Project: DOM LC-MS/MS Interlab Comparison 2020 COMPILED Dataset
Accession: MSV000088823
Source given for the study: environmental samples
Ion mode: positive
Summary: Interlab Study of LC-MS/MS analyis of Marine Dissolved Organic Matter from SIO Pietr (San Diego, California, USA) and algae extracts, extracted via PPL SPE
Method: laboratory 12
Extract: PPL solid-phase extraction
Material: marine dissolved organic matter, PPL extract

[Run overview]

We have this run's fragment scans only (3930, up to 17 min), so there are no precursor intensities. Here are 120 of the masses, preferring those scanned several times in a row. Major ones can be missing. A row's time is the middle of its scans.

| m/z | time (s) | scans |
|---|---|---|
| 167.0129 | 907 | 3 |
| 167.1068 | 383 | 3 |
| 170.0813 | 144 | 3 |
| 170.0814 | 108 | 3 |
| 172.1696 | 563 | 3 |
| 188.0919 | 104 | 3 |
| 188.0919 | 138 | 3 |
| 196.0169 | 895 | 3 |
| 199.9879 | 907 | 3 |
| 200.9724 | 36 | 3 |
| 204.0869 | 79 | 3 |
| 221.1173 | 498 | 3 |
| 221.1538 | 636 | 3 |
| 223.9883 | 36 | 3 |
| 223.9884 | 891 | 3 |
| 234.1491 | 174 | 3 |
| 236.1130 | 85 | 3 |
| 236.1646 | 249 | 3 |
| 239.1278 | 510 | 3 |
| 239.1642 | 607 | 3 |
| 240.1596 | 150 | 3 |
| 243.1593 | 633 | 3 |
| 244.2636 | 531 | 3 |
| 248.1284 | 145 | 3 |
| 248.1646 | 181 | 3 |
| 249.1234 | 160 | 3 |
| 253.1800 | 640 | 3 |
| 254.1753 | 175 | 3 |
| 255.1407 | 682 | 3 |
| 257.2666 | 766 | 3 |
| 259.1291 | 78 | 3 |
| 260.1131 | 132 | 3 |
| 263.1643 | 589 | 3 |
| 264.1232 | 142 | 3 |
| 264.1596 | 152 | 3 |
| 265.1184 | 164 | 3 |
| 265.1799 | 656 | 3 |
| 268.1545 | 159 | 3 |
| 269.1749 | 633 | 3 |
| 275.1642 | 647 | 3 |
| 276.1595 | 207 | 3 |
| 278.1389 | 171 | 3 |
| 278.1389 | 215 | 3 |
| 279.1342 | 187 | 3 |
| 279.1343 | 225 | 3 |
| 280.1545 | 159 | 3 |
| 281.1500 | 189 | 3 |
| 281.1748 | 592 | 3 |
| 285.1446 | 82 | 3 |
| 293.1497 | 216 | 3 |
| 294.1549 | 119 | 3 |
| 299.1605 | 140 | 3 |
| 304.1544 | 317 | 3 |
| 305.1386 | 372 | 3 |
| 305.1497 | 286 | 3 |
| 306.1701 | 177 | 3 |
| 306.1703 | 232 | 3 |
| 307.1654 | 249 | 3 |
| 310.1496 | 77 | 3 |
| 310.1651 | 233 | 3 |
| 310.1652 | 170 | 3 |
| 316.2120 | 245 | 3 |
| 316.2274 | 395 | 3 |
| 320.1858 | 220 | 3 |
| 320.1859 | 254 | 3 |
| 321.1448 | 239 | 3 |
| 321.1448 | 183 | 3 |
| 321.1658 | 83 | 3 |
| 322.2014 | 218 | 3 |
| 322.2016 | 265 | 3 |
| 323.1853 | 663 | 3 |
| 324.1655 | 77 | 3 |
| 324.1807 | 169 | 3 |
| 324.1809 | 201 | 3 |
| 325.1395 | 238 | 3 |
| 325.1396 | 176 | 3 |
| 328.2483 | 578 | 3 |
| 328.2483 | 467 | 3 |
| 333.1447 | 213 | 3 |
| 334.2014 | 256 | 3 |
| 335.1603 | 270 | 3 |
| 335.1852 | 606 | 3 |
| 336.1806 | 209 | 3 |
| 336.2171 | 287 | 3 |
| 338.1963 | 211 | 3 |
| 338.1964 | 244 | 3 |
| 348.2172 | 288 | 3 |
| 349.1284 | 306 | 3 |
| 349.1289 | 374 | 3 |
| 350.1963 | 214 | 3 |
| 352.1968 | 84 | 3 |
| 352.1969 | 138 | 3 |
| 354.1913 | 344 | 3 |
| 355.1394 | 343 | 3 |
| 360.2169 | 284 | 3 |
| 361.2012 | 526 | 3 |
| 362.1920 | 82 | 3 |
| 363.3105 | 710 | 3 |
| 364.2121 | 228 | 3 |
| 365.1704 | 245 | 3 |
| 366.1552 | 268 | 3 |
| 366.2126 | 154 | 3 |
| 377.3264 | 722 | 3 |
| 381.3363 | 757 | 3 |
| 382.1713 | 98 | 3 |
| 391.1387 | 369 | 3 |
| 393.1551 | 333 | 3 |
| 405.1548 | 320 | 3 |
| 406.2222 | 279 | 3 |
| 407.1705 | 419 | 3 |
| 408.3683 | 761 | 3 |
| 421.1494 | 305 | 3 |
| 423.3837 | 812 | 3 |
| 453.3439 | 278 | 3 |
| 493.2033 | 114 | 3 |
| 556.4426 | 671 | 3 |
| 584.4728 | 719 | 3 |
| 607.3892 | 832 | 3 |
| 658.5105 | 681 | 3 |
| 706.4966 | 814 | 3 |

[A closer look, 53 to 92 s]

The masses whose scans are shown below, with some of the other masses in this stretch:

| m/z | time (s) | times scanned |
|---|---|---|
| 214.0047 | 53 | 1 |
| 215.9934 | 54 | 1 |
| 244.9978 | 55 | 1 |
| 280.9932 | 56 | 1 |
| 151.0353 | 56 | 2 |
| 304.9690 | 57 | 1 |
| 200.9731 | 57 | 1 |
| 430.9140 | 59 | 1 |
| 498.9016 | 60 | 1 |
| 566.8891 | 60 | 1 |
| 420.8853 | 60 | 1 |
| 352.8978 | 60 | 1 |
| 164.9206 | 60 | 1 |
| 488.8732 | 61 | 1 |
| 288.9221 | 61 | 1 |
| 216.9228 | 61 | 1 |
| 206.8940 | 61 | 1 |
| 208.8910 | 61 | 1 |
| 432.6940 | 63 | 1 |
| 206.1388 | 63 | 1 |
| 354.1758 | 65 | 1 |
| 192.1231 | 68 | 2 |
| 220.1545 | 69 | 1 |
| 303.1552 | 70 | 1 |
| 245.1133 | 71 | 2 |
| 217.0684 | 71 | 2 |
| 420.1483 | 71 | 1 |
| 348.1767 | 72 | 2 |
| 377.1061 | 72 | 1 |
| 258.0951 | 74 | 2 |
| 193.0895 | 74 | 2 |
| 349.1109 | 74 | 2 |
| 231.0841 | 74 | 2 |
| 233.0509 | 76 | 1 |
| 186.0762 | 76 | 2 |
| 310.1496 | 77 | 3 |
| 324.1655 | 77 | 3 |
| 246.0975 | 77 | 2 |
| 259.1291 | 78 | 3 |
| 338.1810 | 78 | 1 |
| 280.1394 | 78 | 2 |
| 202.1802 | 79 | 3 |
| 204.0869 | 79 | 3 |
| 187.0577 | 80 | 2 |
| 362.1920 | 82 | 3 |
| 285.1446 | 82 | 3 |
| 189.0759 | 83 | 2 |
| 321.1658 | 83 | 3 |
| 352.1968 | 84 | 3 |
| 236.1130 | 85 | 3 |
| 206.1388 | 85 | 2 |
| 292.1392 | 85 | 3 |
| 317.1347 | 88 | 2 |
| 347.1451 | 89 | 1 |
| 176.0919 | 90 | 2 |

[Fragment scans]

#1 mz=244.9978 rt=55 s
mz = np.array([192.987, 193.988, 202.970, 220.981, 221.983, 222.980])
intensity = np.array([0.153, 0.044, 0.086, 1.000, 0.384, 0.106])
Reads as inorganic or metal-containing ion.

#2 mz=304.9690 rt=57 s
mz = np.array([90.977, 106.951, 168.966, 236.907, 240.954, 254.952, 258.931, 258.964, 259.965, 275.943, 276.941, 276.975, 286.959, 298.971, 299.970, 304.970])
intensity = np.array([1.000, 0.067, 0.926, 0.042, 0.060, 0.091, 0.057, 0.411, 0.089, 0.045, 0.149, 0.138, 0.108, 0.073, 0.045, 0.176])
Reads as inorganic or metal-containing ion.

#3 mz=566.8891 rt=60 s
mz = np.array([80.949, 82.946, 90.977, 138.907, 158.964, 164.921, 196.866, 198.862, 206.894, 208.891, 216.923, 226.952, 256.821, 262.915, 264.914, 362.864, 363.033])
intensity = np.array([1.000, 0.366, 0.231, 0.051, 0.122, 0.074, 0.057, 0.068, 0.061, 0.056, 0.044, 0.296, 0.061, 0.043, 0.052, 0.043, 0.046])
Reads as salt cluster ion.

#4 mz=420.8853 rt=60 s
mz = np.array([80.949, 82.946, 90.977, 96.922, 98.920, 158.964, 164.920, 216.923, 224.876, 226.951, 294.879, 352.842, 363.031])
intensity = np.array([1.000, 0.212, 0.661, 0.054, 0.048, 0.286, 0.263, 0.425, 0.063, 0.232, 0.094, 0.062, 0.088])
Reads as inorganic or metal-containing ion.

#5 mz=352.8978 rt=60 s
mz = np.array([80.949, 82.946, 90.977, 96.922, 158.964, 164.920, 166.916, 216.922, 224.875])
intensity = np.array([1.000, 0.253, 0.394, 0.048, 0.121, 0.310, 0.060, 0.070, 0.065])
Reads as inorganic or metal-containing ion.

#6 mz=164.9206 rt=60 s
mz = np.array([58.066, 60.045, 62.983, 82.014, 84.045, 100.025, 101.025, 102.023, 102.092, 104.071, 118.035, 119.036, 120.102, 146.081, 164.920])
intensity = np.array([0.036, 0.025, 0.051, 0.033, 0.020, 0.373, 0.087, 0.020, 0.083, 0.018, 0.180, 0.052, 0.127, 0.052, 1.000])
Unknown.

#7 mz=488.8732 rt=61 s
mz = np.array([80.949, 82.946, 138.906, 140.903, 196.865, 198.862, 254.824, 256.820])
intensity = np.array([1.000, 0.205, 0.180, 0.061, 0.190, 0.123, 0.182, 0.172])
Reads as inorganic or metal-containing ion.

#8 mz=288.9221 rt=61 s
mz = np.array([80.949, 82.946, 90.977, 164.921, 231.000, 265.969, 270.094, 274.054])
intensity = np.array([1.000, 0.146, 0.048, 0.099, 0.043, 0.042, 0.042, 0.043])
Reads as inorganic or metal-containing ion.

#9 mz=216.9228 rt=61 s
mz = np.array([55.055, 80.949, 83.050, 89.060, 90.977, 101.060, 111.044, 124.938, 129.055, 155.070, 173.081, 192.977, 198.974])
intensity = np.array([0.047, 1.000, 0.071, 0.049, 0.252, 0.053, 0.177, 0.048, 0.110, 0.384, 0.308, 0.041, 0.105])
Reads as salt cluster ion (C2H2O4ClNa4+).

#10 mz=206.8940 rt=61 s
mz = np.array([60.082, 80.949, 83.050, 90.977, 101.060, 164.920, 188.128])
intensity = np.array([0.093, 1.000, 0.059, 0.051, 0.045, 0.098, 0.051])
Reads as salt cluster ion (CHO2Cl2Na4+).

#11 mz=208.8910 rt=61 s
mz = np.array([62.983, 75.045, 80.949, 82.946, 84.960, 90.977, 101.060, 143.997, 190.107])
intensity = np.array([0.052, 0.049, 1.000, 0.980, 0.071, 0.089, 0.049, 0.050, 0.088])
Reads as inorganic or metal-containing ion. A better scan would help confirm this.

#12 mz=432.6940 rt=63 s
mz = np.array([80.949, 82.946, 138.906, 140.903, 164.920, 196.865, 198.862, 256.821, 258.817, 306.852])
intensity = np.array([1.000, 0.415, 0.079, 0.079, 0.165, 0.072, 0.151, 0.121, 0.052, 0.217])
Reads as inorganic or metal-containing ion.

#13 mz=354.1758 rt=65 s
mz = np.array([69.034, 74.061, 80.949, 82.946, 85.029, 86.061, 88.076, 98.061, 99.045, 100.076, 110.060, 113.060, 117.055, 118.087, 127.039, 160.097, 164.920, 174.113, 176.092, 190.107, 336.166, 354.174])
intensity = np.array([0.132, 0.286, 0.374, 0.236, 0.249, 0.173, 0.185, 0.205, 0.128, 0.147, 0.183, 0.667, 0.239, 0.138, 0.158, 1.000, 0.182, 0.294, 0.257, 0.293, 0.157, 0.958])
Precursor loses H2O to 336.166, C6H12O6 to 174.113. Small ions: 127.039 C6H7O3+, 118.087 C5H12NO2+, 117.055 C5H9O3+, 113.060 C6H9O2+, 110.060 C6H8NO+, 100.076 C5H10NO+, 99.045 C5H7O2+, 98.061 C5H8NO+, 88.076 C4H10NO+, 86.061 C4H8NO+, 85.029 C4H5O2+, 74.061 C3H8NO+.

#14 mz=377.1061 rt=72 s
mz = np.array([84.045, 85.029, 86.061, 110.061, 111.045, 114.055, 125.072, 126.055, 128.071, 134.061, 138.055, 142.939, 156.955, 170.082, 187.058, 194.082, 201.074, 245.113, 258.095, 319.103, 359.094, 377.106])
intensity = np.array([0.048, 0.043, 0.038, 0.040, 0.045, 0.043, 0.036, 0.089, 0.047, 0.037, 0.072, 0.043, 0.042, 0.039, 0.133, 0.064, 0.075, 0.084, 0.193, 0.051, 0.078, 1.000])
Precursor loses C6H8O6 to 201.074. Small ions: 170.082 C8H12NO3+, 138.055 C7H8NO2+, 128.071 C6H10NO2+, 126.055 C6H8NO2+, 125.072 C6H9N2O+, 114.055 C5H8NO2+, 111.045 C6H7O2+, 110.061 C6H8NO+.

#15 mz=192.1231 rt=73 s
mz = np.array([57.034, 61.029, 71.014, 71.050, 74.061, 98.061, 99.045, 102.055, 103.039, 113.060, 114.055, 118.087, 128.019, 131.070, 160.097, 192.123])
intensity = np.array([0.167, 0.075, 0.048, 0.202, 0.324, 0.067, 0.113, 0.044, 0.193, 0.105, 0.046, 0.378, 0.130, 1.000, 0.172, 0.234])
Ion formula C8H18NO4+; adduct and structure open.
Fragment ions: m/z 57.034 C3H5O+ (loss of C5H13NO3); m/z 61.029 C2H5O2+ (loss of C6H13NO2); m/z 71.014 C3H3O2+; m/z 71.050 C4H7O+ (loss of C4H11NO3); m/z 74.061 C3H8NO+ (loss of C5H10O3); m/z 98.061 C5H8NO+; m/z 99.045 C5H7O2+; m/z 102.055 C4H8NO2+ (loss of C4H10O2); m/z 103.039 C4H7O3+ (loss of C4H11NO); m/z 113.060 C6H9O2+; m/z 114.055 C5H8NO2+; m/z 118.087 C5H12NO2+ (loss of C3H6O2); m/z 131.070 C6H11O3+ (loss of C2H7NO); m/z 160.097 C7H14NO3+ (loss of CH4O); m/z 192.123 C8H18NO4+ (precursor)

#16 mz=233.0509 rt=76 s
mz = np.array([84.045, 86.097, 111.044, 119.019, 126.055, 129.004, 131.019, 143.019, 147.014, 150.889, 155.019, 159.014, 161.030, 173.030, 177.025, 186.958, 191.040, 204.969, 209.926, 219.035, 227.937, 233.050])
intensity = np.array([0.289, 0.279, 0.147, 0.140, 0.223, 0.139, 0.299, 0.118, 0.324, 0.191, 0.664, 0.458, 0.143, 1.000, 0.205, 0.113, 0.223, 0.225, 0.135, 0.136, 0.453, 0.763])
Precursor loses C2H4O2 to 173.030.

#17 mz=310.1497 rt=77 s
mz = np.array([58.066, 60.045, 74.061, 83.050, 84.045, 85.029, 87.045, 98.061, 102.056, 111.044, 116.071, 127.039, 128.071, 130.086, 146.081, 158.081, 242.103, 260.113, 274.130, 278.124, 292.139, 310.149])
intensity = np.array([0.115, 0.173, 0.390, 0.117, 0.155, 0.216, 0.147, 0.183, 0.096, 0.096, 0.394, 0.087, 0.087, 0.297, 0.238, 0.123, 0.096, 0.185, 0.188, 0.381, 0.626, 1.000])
Ion formula C12H24NO8+; adduct and structure open.
Fragment ions: m/z 58.066 C3H8N+; m/z 60.045 C2H6NO+; m/z 74.061 C3H8NO+; m/z 83.050 C5H7O+; m/z 84.045 C4H6NO+; m/z 85.029 C4H5O2+; m/z 87.045 C4H7O2+; m/z 98.061 C5H8NO+; m/z 102.056 C4H8NO2+; m/z 111.044 C6H7O2+; m/z 116.071 C5H10NO2+ (loss of C7H14O6); m/z 127.039 C6H7O3+; m/z 128.071 C6H10NO2+ (loss of C6H14O6); m/z 130.086 C6H12NO2+ (loss of C6H12O6); m/z 146.081 C6H12NO3+ (loss of C6H12O5); m/z 158.081 C7H12NO3+ (loss of C5H12O5); m/z 242.103 C11H16NO5+; m/z 260.113 C11H18NO6+; m/z 274.130 C12H20NO6+ (loss of 2 H2O); m/z 278.124 C11H20NO7+ (loss of CH4O); m/z 292.139 C12H22NO7+ (loss of H2O); m/z 310.149 C12H24NO8+ (precursor)

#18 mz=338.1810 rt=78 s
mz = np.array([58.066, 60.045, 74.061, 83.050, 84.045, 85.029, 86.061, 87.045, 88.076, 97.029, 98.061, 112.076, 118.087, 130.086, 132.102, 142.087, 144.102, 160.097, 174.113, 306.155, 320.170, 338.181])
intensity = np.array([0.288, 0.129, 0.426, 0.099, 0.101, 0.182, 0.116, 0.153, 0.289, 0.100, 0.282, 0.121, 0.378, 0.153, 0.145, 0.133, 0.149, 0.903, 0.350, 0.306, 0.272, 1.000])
Ion formula C14H28NO8+; adduct and structure open. Class: Organooxygen compounds.
Fragment ions: m/z 58.066 C3H8N+; m/z 60.045 C2H6NO+; m/z 74.061 C3H8NO+; m/z 83.050 C5H7O+; m/z 84.045 C4H6NO+; m/z 85.029 C4H5O2+; m/z 86.061 C4H8NO+; m/z 87.045 C4H7O2+; m/z 88.076 C4H10NO+; m/z 97.029 C5H5O2+; m/z 98.061 C5H8NO+; m/z 112.076 C6H10NO+; m/z 118.087 C5H12NO2+; m/z 130.086 C6H12NO2+; m/z 132.102 C6H14NO2+; m/z 142.087 C7H12NO2+ (loss of C7H16O6); m/z 144.102 C7H14NO2+ (loss of C7H14O6); m/z 160.097 C7H14NO3+ (loss of C7H14O5); m/z 174.113 C8H16NO3+ (loss of C6H12O5); m/z 306.155 C13H24NO7+ (loss of CH4O); m/z 338.181 C14H28NO8+ (precursor)

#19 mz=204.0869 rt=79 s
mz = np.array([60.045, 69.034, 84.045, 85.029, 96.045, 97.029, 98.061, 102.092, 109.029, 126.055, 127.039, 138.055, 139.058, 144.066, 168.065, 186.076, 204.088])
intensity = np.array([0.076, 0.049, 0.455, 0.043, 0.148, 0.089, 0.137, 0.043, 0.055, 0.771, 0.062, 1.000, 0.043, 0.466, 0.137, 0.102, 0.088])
Ion formula C8H14NO5+; adduct and structure open. Class: Organooxygen compounds.
Fragment ions: m/z 60.045 C2H6NO+ (loss of C6H8O4); m/z 69.034 C4H5O+ (loss of C4H9NO4); m/z 84.045 C4H6NO+ (loss of C4H8O4); m/z 85.029 C4H5O2+ (loss of C4H9NO3); m/z 96.045 C5H6NO+ (loss of C3H8O4); m/z 97.029 C5H5O2+ (loss of C3H9NO3); m/z 98.061 C5H8NO+ (loss of C3H6O4); m/z 102.092 C5H12NO+ (loss of C3H2O4); m/z 109.029 C6H5O2+; m/z 126.055 C6H8NO2+ (loss of C2H6O3); m/z 127.039 C6H7O3+ (loss of C2H7NO2); m/z 138.055 C7H8NO2+; m/z 144.066 C6H10NO3+ (loss of C2H4O2); m/z 168.065 C8H10NO3+ (loss of 2 H2O); m/z 186.076 C8H12NO4+ (loss of H2O); m/z 204.088 C8H14NO5+ (precursor)

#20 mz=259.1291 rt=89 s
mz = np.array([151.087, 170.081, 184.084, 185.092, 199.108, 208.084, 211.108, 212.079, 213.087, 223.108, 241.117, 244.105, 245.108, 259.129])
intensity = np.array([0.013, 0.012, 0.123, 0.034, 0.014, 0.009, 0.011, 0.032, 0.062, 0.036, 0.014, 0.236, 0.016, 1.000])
Ion formula C11H19N2O5+; adduct and structure open.
Fragment ions: m/z 151.087 C8H11N2O+ (loss of C3H8O4); m/z 170.081 C8H12NO3+ (loss of C3H7NO2); m/z 184.084 C8H12N2O3+•; m/z 185.092 C8H13N2O3+ (loss of C3H6O2); m/z 199.108 C9H15N2O3+ (loss of C2H4O2); m/z 211.108 C10H15N2O3+ (loss of CH4O2); m/z 213.087 C9H13N2O4+ (loss of C2H6O); m/z 223.108 C11H15N2O3+ (loss of 2 H2O); m/z 244.105 C10H16N2O5+•; m/z 259.129 C11H19N2O5+ (precursor)

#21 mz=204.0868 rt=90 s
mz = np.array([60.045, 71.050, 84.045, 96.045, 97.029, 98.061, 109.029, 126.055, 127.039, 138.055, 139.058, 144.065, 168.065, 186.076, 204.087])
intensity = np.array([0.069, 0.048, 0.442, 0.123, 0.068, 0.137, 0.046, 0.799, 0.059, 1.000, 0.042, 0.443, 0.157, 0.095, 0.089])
Ion formula C8H14NO5+; adduct and structure open. Class: Organooxygen compounds.
Fragment ions: m/z 60.045 C2H6NO+ (loss of C6H8O4); m/z 71.050 C4H7O+ (loss of C4H7NO4); m/z 84.045 C4H6NO+ (loss of C4H8O4); m/z 96.045 C5H6NO+ (loss of C3H8O4); m/z 97.029 C5H5O2+ (loss of C3H9NO3); m/z 98.061 C5H8NO+ (loss of C3H6O4); m/z 109.029 C6H5O2+; m/z 126.055 C6H8NO2+ (loss of C2H6O3); m/z 127.039 C6H7O3+ (loss of C2H7NO2); m/z 138.055 C7H8NO2+; m/z 144.065 C6H10NO3+ (loss of C2H4O2); m/z 168.065 C8H10NO3+ (loss of 2 H2O); m/z 186.076 C8H12NO4+ (loss of H2O); m/z 204.087 C8H14NO5+ (precursor)

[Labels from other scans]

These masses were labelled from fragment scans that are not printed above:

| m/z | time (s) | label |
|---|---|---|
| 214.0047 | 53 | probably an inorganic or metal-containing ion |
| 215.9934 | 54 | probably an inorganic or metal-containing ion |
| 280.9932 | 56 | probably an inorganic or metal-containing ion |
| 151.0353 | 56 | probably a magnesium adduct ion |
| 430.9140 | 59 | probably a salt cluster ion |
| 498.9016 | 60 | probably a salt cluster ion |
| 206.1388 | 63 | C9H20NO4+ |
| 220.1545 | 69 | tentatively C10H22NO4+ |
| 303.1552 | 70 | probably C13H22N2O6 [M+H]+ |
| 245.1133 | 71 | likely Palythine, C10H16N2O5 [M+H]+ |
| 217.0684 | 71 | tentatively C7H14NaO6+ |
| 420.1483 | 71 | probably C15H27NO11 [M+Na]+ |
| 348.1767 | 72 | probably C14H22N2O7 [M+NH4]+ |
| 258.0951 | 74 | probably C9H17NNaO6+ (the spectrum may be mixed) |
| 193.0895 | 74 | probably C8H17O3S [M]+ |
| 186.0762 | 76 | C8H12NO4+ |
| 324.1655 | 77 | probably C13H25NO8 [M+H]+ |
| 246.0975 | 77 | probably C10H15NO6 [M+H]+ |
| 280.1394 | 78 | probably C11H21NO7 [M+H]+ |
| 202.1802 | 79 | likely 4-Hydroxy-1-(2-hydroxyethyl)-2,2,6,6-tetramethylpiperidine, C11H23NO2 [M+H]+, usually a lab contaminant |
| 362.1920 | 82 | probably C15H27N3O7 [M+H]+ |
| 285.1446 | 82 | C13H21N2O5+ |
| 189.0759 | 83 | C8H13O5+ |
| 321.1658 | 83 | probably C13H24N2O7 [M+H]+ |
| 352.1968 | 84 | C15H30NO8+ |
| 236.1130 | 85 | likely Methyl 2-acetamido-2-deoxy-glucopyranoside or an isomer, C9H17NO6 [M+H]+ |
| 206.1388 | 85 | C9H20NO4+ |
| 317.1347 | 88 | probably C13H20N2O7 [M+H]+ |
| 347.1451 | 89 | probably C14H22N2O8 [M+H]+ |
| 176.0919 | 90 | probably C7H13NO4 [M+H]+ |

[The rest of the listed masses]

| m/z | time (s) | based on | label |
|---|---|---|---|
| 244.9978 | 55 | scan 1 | probably an inorganic or metal-containing ion |
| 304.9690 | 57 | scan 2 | probably an inorganic or metal-containing ion |
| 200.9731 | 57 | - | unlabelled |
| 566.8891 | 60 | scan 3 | probably a salt cluster ion |
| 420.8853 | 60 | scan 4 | probably an inorganic or metal-containing ion |
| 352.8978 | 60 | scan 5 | probably an inorganic or metal-containing ion |
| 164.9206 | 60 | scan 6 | unlabelled |
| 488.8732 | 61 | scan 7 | probably an inorganic or metal-containing ion |
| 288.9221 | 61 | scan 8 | probably an inorganic or metal-containing ion |
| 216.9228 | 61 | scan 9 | probably a salt cluster ion |
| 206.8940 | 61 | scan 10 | probably a salt cluster ion |
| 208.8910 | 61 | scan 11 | probably an inorganic or metal-containing ion |
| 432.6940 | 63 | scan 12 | probably an inorganic or metal-containing ion |
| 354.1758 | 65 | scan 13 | unlabelled |
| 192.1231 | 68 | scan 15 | C8H18NO4+ |
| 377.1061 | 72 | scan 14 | unlabelled |
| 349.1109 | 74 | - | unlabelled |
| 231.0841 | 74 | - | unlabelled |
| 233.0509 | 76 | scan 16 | unlabelled |
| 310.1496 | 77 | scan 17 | C12H24NO8+ |
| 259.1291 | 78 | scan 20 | C11H19N2O5+ |
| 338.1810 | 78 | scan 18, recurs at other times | C14H28NO8+ (perhaps background, or a peak's tail) |
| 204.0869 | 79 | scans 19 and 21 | C8H14NO5+ |
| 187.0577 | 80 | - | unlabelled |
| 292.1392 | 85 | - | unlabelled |